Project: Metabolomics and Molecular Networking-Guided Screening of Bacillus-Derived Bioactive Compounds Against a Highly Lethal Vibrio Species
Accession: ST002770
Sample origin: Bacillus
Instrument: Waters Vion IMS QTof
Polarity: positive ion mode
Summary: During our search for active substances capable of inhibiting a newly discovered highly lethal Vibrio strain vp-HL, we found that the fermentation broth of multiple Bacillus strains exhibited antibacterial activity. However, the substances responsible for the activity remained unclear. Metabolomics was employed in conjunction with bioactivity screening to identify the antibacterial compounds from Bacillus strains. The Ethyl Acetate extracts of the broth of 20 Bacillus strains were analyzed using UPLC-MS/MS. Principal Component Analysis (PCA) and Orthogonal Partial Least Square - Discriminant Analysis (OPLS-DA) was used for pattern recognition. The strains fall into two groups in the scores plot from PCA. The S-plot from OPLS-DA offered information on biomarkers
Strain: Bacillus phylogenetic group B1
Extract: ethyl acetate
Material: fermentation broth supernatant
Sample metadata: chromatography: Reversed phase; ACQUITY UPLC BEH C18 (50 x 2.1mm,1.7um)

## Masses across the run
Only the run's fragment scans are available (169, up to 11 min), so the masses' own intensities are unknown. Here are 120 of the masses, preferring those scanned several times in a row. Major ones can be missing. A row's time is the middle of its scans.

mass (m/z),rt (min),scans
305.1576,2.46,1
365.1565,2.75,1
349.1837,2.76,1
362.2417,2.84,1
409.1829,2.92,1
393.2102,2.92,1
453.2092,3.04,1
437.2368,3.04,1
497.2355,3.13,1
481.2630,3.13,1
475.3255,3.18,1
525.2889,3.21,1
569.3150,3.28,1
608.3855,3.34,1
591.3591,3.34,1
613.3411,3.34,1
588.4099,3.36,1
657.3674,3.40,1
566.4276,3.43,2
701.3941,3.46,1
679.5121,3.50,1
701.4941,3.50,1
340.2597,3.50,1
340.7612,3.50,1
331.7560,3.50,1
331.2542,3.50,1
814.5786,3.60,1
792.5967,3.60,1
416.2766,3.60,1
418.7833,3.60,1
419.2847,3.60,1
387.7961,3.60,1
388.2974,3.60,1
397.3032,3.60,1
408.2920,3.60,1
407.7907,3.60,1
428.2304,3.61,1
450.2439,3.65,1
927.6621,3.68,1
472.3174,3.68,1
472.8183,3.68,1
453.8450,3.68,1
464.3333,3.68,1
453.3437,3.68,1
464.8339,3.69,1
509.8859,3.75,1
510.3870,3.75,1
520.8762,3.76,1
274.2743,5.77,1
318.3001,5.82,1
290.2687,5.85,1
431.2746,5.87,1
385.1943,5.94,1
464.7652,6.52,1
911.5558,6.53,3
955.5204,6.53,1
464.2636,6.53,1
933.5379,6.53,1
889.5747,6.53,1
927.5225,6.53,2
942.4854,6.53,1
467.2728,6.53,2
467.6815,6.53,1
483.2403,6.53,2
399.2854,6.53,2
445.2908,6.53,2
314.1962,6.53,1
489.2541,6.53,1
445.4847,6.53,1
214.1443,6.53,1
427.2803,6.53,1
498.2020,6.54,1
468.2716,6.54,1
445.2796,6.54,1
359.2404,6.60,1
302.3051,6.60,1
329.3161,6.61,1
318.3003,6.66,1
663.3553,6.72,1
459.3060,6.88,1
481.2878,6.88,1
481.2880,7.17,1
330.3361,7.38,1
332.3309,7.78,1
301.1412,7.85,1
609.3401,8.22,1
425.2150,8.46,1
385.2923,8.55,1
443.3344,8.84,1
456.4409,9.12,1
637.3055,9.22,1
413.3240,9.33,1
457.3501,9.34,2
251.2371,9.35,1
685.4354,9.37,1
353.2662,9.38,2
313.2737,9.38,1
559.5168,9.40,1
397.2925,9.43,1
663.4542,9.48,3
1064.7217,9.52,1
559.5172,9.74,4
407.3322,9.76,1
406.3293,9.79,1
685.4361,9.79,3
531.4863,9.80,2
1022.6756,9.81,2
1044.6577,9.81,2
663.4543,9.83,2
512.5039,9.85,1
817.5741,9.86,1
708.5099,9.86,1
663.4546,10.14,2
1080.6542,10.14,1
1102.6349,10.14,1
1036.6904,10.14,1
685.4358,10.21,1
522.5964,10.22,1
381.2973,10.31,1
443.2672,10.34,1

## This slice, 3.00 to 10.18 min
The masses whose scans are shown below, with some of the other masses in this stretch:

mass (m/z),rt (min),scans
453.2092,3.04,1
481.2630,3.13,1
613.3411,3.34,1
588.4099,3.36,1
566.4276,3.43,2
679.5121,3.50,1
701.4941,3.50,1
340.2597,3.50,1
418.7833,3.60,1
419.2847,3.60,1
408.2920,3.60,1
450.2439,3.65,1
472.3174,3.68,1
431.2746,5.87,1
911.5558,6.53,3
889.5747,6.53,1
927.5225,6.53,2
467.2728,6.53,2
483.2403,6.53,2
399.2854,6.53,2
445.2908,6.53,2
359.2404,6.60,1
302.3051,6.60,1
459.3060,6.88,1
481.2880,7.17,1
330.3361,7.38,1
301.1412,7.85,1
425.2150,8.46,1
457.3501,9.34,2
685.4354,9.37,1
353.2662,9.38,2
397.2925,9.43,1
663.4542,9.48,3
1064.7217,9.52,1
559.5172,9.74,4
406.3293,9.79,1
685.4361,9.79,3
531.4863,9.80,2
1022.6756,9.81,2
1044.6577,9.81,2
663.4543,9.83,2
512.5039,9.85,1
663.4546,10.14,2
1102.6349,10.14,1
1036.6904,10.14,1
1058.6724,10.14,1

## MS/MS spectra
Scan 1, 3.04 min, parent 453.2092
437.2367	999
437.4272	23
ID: Tentative composition C21H34NaO9+. Much of the strong signal is not assigned to this ion.

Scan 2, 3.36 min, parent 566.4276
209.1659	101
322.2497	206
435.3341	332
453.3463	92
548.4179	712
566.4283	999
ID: Tentatively O=C1CCCCCNC(=O)CCCCCNC(=O)CCCCCNC(=O)CCCCCNC(=O)CCCCCN1 (C30H55N5O5, [M+H]+). Estimated probability 0.65. Likely class: Lactams.
Annotated peaks:
- 209.1659 C12H21N2O+
- 322.2497 C18H32N3O2+
- 435.3341 C24H43N4O3+
- 453.3463 C29H45N2O2+
- 548.4179 C30H54N5O4+
- 566.4283 precursor
Structure candidates for C30H55N5O5 [M+H]+, most likely first:
- O=C1CCCCCNC(=O)CCCCCNC(=O)CCCCCNC(=O)CCCCCNC(=O)CCCCCN1, p=0.65
- not listed, p=0.35

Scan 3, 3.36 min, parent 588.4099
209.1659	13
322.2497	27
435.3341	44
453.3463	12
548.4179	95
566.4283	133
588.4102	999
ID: Appears at about the same time as scan 2, and the two masses fit one molecule, C30H55N5O5, as [M+H]+ there and [M+Na]+ here. So this ion is probably C30H55N5NaO5+.
Annotated peaks:
- 209.1659 C12H21N2O+
- 548.4179 C30H54N5O4+
- 588.4102 precursor

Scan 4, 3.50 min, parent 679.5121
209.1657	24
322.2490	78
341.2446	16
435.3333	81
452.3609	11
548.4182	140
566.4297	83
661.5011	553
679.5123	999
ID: Tentatively O=C1CCCCCNC(=O)CCCCCNC(=O)CCCCCNC(=O)CCCCCNC(=O)CCCCCNC(=O)CCCCCN1 (C36H66N6O6, [M+H]+). Estimated probability 0.57.
Annotated peaks:
- 209.1657 C12H21N2O+
- 322.2490 C18H32N3O2+
- 435.3333 C24H43N4O3+
- 661.5011 C36H65N6O5+
- 679.5123 precursor
Structure candidates for C36H66N6O6 [M+H]+, most likely first:
- O=C1CCCCCNC(=O)CCCCCNC(=O)CCCCCNC(=O)CCCCCNC(=O)CCCCCNC(=O)CCCCCN1, p=0.57
- not listed, p=0.43

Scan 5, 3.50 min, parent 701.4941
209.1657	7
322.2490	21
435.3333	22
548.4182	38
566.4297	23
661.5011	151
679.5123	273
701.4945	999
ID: Elutes with scan 4, and together they fit one molecule, C36H66N6O6, as [M+H]+ there and [M+Na]+ here. So this ion is probably C36H66N6NaO6+.

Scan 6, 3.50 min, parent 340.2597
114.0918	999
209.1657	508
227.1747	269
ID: Tentative composition C18H34N3O3+. Estimated probability 0.53.
Annotated peaks:
- 114.0918 C6H12NO+
- 209.1657 C12H21N2O+
- 227.1747 C12H23N2O2+
Structure candidates for C18H33N3O3 [M+H]+, most likely first:
- O=C1CCCCCNC(=O)CCCCCNC(=O)CCCCCN1, p=0.16
- not listed, p=0.84

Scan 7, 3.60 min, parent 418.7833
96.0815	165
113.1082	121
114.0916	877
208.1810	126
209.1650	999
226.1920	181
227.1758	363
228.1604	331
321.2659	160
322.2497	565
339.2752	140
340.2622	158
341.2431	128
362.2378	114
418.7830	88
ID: Fragments with one fitting formula: 114.0916 C6H12NO+, 113.1082 C6H13N2+, 96.0815 C6H10N+.

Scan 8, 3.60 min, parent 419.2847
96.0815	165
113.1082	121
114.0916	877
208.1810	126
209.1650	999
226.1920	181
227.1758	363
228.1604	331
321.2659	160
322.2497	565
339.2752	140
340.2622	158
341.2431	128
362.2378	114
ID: Fragments with one fitting formula: 114.0916 C6H12NO+, 113.1082 C6H13N2+, 96.0815 C6H10N+.

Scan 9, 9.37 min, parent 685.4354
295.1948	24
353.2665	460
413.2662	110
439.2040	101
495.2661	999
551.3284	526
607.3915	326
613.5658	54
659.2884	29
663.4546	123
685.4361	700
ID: Tentatively Tris(2,4-di-tert-butylphenyl)phosphate, CC(C)(C)c1ccc(OP(=O)(Oc2ccc(C(C)(C)C)cc2C(C)(C)C)Oc2ccc(C(C)(C)C)cc2C(C)(C)C)c(C(C)(C)C)c1 (C42H63O4P, [M+Na]+). Estimated probability 0.60.
Annotated peaks:
- 439.2040 C26H32O4P+
- 685.4361 precursor
Structure candidates for C42H63O4P [M+Na]+, most likely first:
- Tris(2,4-di-tert-butylphenyl)phosphate, CC(C)(C)c1ccc(OP(=O)(Oc2ccc(C(C)(C)C)cc2C(C)(C)C)Oc2ccc(C(C)(C)C)cc2C(C)(C)C)c(C(C)(C)C)c1, p=0.60
- tris(3,5-ditert-butylphenyl) phosphate, CC(C)(C)c1cc(OP(=O)(Oc2cc(C(C)(C)C)cc(C(C)(C)C)c2)Oc2cc(C(C)(C)C)cc(C(C)(C)C)c2)cc(C(C)(C)C)c1, p=0.05
- not listed, p=0.35

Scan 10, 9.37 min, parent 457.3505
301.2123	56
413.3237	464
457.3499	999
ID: The ion is C24H50NaO6+. This scan alone may not settle the call. Estimated probability 0.92.
Annotated peaks:
- 413.3237 C22H46NaO5+
- 457.3499 precursor
Structure candidates for C24H50O6 [M+Na]+, most likely first:
- CCCCCCCCCCCCCCOCCOCCOCCOCCOCCO, p=0.32
- CCCCCCCCCCCCOCC(C)OCC(C)OCCOCCOCCO, p=0.03
- not listed, p=0.65

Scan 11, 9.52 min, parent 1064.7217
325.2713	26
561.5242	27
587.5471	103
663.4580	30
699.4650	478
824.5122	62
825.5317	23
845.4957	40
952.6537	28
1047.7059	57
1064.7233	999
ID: Tentative composition C55H98N7O13+. Estimated probability 0.63.
Annotated peaks:
- 325.2713 C16H33N6O+
- 587.5471 C33H71N4O4+
- 663.4580 C37H63N2O8+
- 952.6537 C50H90N5O12+
- 1064.7233 precursor
Structure candidates for C55H97N7O13 [M+H]+, most likely first:
- CCC(C)C1NC(=O)C(CC(C)C)NC(=O)C(CC(=O)O)NC(=O)C(CC(C)C)NC(=O)C(CC(C)C)NC(=O)C(CC(C)C)NC(=O)C(CCC(=O)O)NC(=O)CC(CCCCCCCCCCC(C)C)OC1=O, p=0.36
- Daitocidin B2, CCCCCCCCCCCCCC1CC(O)=NC(CCC(=O)O)C(O)=NC(CC(C)C)C(O)=NC(CC(C)C)C(O)=NC(CC(C)C)C(O)=NC(CC(=O)O)C(O)=NC(CC(C)C)C(O)=NC(C(C)CC)C(=O)O1, p=0.04
- not listed, p=0.60

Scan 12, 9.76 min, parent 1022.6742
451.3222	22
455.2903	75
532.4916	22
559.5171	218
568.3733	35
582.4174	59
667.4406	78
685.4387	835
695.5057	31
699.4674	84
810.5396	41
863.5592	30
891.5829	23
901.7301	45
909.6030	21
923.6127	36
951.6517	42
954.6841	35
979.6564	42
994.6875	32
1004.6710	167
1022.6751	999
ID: Tentatively CC(C)CCCCCCCCCC1CC(=O)NC(CC(=O)O)C(=O)NC(CC(C)C)C(=O)NC(CC(C)C)C(=O)NC(C(C)C)C(=O)NC(C(C)C)C(=O)NC(CCC(=O)O)C(=O)NC(CC(C)C)C(=O)O1 or a related isomer (C52H91N7O13, [M+H]+). Estimated probability 0.51. Likely class: Peptidomimetics.

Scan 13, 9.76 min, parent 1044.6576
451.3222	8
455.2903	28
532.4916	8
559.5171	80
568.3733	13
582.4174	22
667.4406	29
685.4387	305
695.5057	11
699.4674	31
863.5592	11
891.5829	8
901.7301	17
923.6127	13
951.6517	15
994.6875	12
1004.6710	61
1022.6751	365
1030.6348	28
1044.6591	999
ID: Elutes with scan 12, and the two masses fit one molecule, C52H91N7O13, as [M+H]+ there and [M+Na]+ here. The ion is then C52H91N7NaO13+.

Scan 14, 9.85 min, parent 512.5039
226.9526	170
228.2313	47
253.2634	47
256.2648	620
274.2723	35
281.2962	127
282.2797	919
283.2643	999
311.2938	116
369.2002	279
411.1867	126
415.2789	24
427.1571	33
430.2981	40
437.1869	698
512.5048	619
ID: The ion is C32H66NO3+. This scan alone may not settle the call. Estimated probability 0.95.
Annotated peaks:
- 228.2313 C14H30NO+
- 256.2648 C16H34NO+
- 282.2797 C18H36NO+
- 283.2643 C18H35O2+
- 311.2938 C20H39O2+
- 512.5048 precursor

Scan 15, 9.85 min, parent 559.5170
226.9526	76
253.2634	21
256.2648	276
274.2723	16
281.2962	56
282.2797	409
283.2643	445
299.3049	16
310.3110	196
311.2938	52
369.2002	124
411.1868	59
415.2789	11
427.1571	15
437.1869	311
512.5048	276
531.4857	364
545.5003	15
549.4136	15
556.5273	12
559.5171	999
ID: Tentative composition C34H68N2NaO2+. This ion alone may not settle the call. Estimated probability 0.78.
Annotated peaks:
- 253.2634 C16H33N2+
- 256.2648 C16H34NO+
- 281.2962 C18H37N2+
- 282.2797 C18H36NO+
- 283.2643 C18H35O2+
- 310.3110 C20H40NO+
- 311.2938 C20H39O2+
- 531.4857 C32H64N2NaO2+
- 559.5171 precursor

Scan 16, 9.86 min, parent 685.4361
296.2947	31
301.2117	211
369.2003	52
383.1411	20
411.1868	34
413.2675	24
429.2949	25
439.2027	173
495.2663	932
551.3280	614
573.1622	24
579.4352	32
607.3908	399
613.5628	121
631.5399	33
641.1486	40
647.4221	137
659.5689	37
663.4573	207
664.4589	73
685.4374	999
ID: Tentatively Tris(2,4-di-tert-butylphenyl)phosphate, CC(C)(C)c1ccc(OP(=O)(Oc2ccc(C(C)(C)C)cc2C(C)(C)C)Oc2ccc(C(C)(C)C)cc2C(C)(C)C)c(C(C)(C)C)c1 (C42H63O4P, [M+Na]+). Estimated probability 0.60.
Structure candidates for C42H63O4P [M+Na]+, most likely first:
- Tris(2,4-di-tert-butylphenyl)phosphate, CC(C)(C)c1ccc(OP(=O)(Oc2ccc(C(C)(C)C)cc2C(C)(C)C)Oc2ccc(C(C)(C)C)cc2C(C)(C)C)c(C(C)(C)C)c1, p=0.60
- tris(3,5-ditert-butylphenyl) phosphate, CC(C)(C)c1cc(OP(=O)(Oc2cc(C(C)(C)C)cc(C(C)(C)C)c2)Oc2cc(C(C)(C)C)cc(C(C)(C)C)c2)cc(C(C)(C)C)c1, p=0.05
- not listed, p=0.35

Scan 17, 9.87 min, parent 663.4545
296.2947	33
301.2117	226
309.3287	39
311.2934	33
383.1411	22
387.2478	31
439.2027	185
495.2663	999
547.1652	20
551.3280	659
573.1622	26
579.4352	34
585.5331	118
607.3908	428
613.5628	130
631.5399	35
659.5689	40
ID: Appears at about the same time as scan 16, and the two masses fit one molecule, C42H63O4P, as [M+Na]+ there and [M+H]+ here. Formula C42H63O4P, ion [M+H]+. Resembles Tris(2,4-di-tert-butylphenyl)phosphate (CC(C)(C)c1ccc(OP(=O)(Oc2ccc(C(C)(C)C)cc2C(C)(C)C)Oc2ccc(C(C)(C)C)cc2C(C)(C)C)c(C(C)(C)C)c1) but not peak for peak; possibly an isomer. Class: Organic phosphoric acids and derivatives.
Annotated peaks:
- 383.1411 C22H24O4P+
- 439.2027 C26H32O4P+
- 495.2663 C30H40O4P+
- 551.3280 C34H48O4P+
- 607.3908 C38H56O4P+

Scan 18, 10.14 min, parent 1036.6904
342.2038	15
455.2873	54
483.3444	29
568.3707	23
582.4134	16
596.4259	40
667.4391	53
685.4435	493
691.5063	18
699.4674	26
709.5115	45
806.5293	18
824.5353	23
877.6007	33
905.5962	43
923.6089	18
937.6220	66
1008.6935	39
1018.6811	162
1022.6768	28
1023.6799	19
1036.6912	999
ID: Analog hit: Surfactin B | CC(C)CCCCCCCCC1CC(=O)NC(CCC(=O)O)C(=O)NC(CC(C)C)C(=O)NC(CC(C)C)C(=O)NC(C(C)C)C(=O)NC(CC(=O)O)C(=O)NC(CC(C)C)C(=O)NC(CC(C)C)C(=O)O1 | [M+H]+ | delta +14.0157 | +CH2. 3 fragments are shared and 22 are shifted. Ion C53H94N7O13+, neutral C53H93N7O13. The formula is firmer than the structure.
Annotated peaks:
- 937.6220 C48H85N6O12+
- 1008.6935 C52H94N7O12+
- 1018.6811 C53H92N7O12+
- 1022.6768 C52H92N7O13+
- 1036.6912 precursor

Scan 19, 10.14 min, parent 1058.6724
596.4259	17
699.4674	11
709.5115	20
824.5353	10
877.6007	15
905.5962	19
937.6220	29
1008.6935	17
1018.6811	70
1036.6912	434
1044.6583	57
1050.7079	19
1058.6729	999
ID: Appears at about the same time as scan 18, and together they fit one molecule, C53H93N7O13, as [M+H]+ there and [M+Na]+ here. The ion is then C53H93N7NaO13+.

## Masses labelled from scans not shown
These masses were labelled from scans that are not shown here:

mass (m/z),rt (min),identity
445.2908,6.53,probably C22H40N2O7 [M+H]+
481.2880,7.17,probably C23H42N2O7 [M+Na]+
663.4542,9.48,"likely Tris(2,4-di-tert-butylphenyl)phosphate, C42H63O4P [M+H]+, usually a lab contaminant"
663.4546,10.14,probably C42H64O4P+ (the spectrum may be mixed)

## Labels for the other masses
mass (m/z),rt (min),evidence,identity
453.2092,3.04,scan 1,"tentatively C21H34NaO9+ (the spectrum may be mixed), in a PEG-type series, so probably a contaminant"
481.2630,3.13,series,"likely a PEG-type polymer or detergent, in a series 44.026 Da apart in neutral mass"
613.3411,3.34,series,"likely a PEG-type polymer or detergent, in a series 44.026 Da apart in neutral mass"
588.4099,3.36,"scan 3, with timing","probably [M+Na]+ of the molecule that gives 566.4276 (C30H55N5O5), usually a lab contaminant"
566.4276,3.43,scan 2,"tentatively O=C1CCCCCNC(=O)CCCCCNC(=O)CCCCCNC(=O)CCCCCNC(=O)CCCCCN1, C30H55N5O5 [M+H]+, usually a lab contaminant"
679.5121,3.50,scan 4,"tentatively O=C1CCCCCNC(=O)CCCCCNC(=O)CCCCCNC(=O)CCCCCNC(=O)CCCCCNC(=O)CCCCCN1, C36H66N6O6 [M+H]+, usually a lab contaminant"
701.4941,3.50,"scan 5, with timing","probably [M+Na]+ of the molecule that gives 679.5121 (C36H66N6O6), usually a lab contaminant"
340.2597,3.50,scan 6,tentatively C18H34N3O3+
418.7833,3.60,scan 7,no label
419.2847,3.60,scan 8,no label
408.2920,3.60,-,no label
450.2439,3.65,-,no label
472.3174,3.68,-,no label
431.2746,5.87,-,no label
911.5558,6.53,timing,probably [2M+Na]+ of the molecule that gives 445.2908 (C22H40N2O7)
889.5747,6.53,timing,probably [2M+H]+ of the molecule that gives 445.2908 (C22H40N2O7)
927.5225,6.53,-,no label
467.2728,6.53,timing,probably [M+Na]+ of the molecule that gives 445.2908 (C22H40N2O7)
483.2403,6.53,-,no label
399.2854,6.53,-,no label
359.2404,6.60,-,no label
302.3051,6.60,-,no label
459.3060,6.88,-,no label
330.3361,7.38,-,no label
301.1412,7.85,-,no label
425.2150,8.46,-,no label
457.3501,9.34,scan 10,probably C24H50NaO6+
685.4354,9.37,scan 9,"tentatively Tris(2,4-di-tert-butylphenyl)phosphate, C42H63O4P [M+Na]+, usually a lab contaminant"
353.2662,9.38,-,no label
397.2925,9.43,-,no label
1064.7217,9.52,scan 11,tentatively C55H98N7O13+
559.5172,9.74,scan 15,tentatively C34H68N2NaO2+
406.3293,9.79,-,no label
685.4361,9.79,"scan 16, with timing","probably [M+Na]+ of the molecule that gives 663.4543 (tentatively Tris(2,4-di-tert-butylphenyl)phosphate or an isomer), usually a lab contaminant"
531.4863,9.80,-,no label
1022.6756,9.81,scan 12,"tentatively CC(C)CCCCCCCCCC1CC(=O)NC(CC(=O)O)C(=O)NC(CC(C)C)C(=O)NC(CC(C)C)C(=O)NC(C(C)C)C(=O)NC(C(C)C)C(=O)NC(CCC(=O)O)C(=O)NC(CC(C)C)C(=O)O1 or an isomer, C52H91N7O13 [M+H]+"
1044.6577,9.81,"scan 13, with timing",probably [M+Na]+ of the molecule that gives 1022.6756 (C52H91N7O13)
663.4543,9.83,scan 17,"tentatively Tris(2,4-di-tert-butylphenyl)phosphate or an isomer, C42H63O4P [M+H]+, usually a lab contaminant"
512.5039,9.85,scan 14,probably C32H66NO3+
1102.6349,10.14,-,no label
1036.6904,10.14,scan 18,probably C53H93N7O13 [M+H]+
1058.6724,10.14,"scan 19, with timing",probably [M+Na]+ of the molecule that gives 1036.6904 (C53H93N7O13)

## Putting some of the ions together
- At 3.43 min, 2 masses probably come from one molecule, tentatively O=C1CCCCCNC(=O)CCCCCNC(=O)CCCCCNC(=O)CCCCCNC(=O)CCCCCN1 (C30H55N5O5), usually a lab contaminant: 566.4276 [M+H]+ and 588.4099 [M+Na]+.
- At 3.50 min, 2 masses probably come from one molecule, tentatively O=C1CCCCCNC(=O)CCCCCNC(=O)CCCCCNC(=O)CCCCCNC(=O)CCCCCNC(=O)CCCCCN1 (C36H66N6O6), usually a lab contaminant: 679.5121 [M+H]+ and 701.4941 [M+Na]+.
- At 6.53 min, 4 masses probably come from one molecule, C22H40N2O7: 445.2908 [M+H]+, 467.2728 [M+Na]+, 889.5747 [2M+H]+ and 911.5558 [2M+Na]+.
- At 9.81 min, 2 masses probably come from one molecule, tentatively CC(C)CCCCCCCCCC1CC(=O)NC(CC(=O)O)C(=O)NC(CC(C)C)C(=O)NC(CC(C)C)C(=O)NC(C(C)C)C(=O)NC(C(C)C)C(=O)NC(CCC(=O)O)C(=O)NC(CC(C)C)C(=O)O1 or an isomer (C52H91N7O13): 1022.6756 [M+H]+ and 1044.6577 [M+Na]+.
- At 9.83 min, 2 masses probably come from one molecule, tentatively Tris(2,4-di-tert-butylphenyl)phosphate or an isomer (C42H63O4P), usually a lab contaminant: 663.4543 [M+H]+ and 685.4361 [M+Na]+.
- At 10.14 min, 2 masses probably come from one molecule, C53H93N7O13: 1036.6904 [M+H]+ and 1058.6724 [M+Na]+.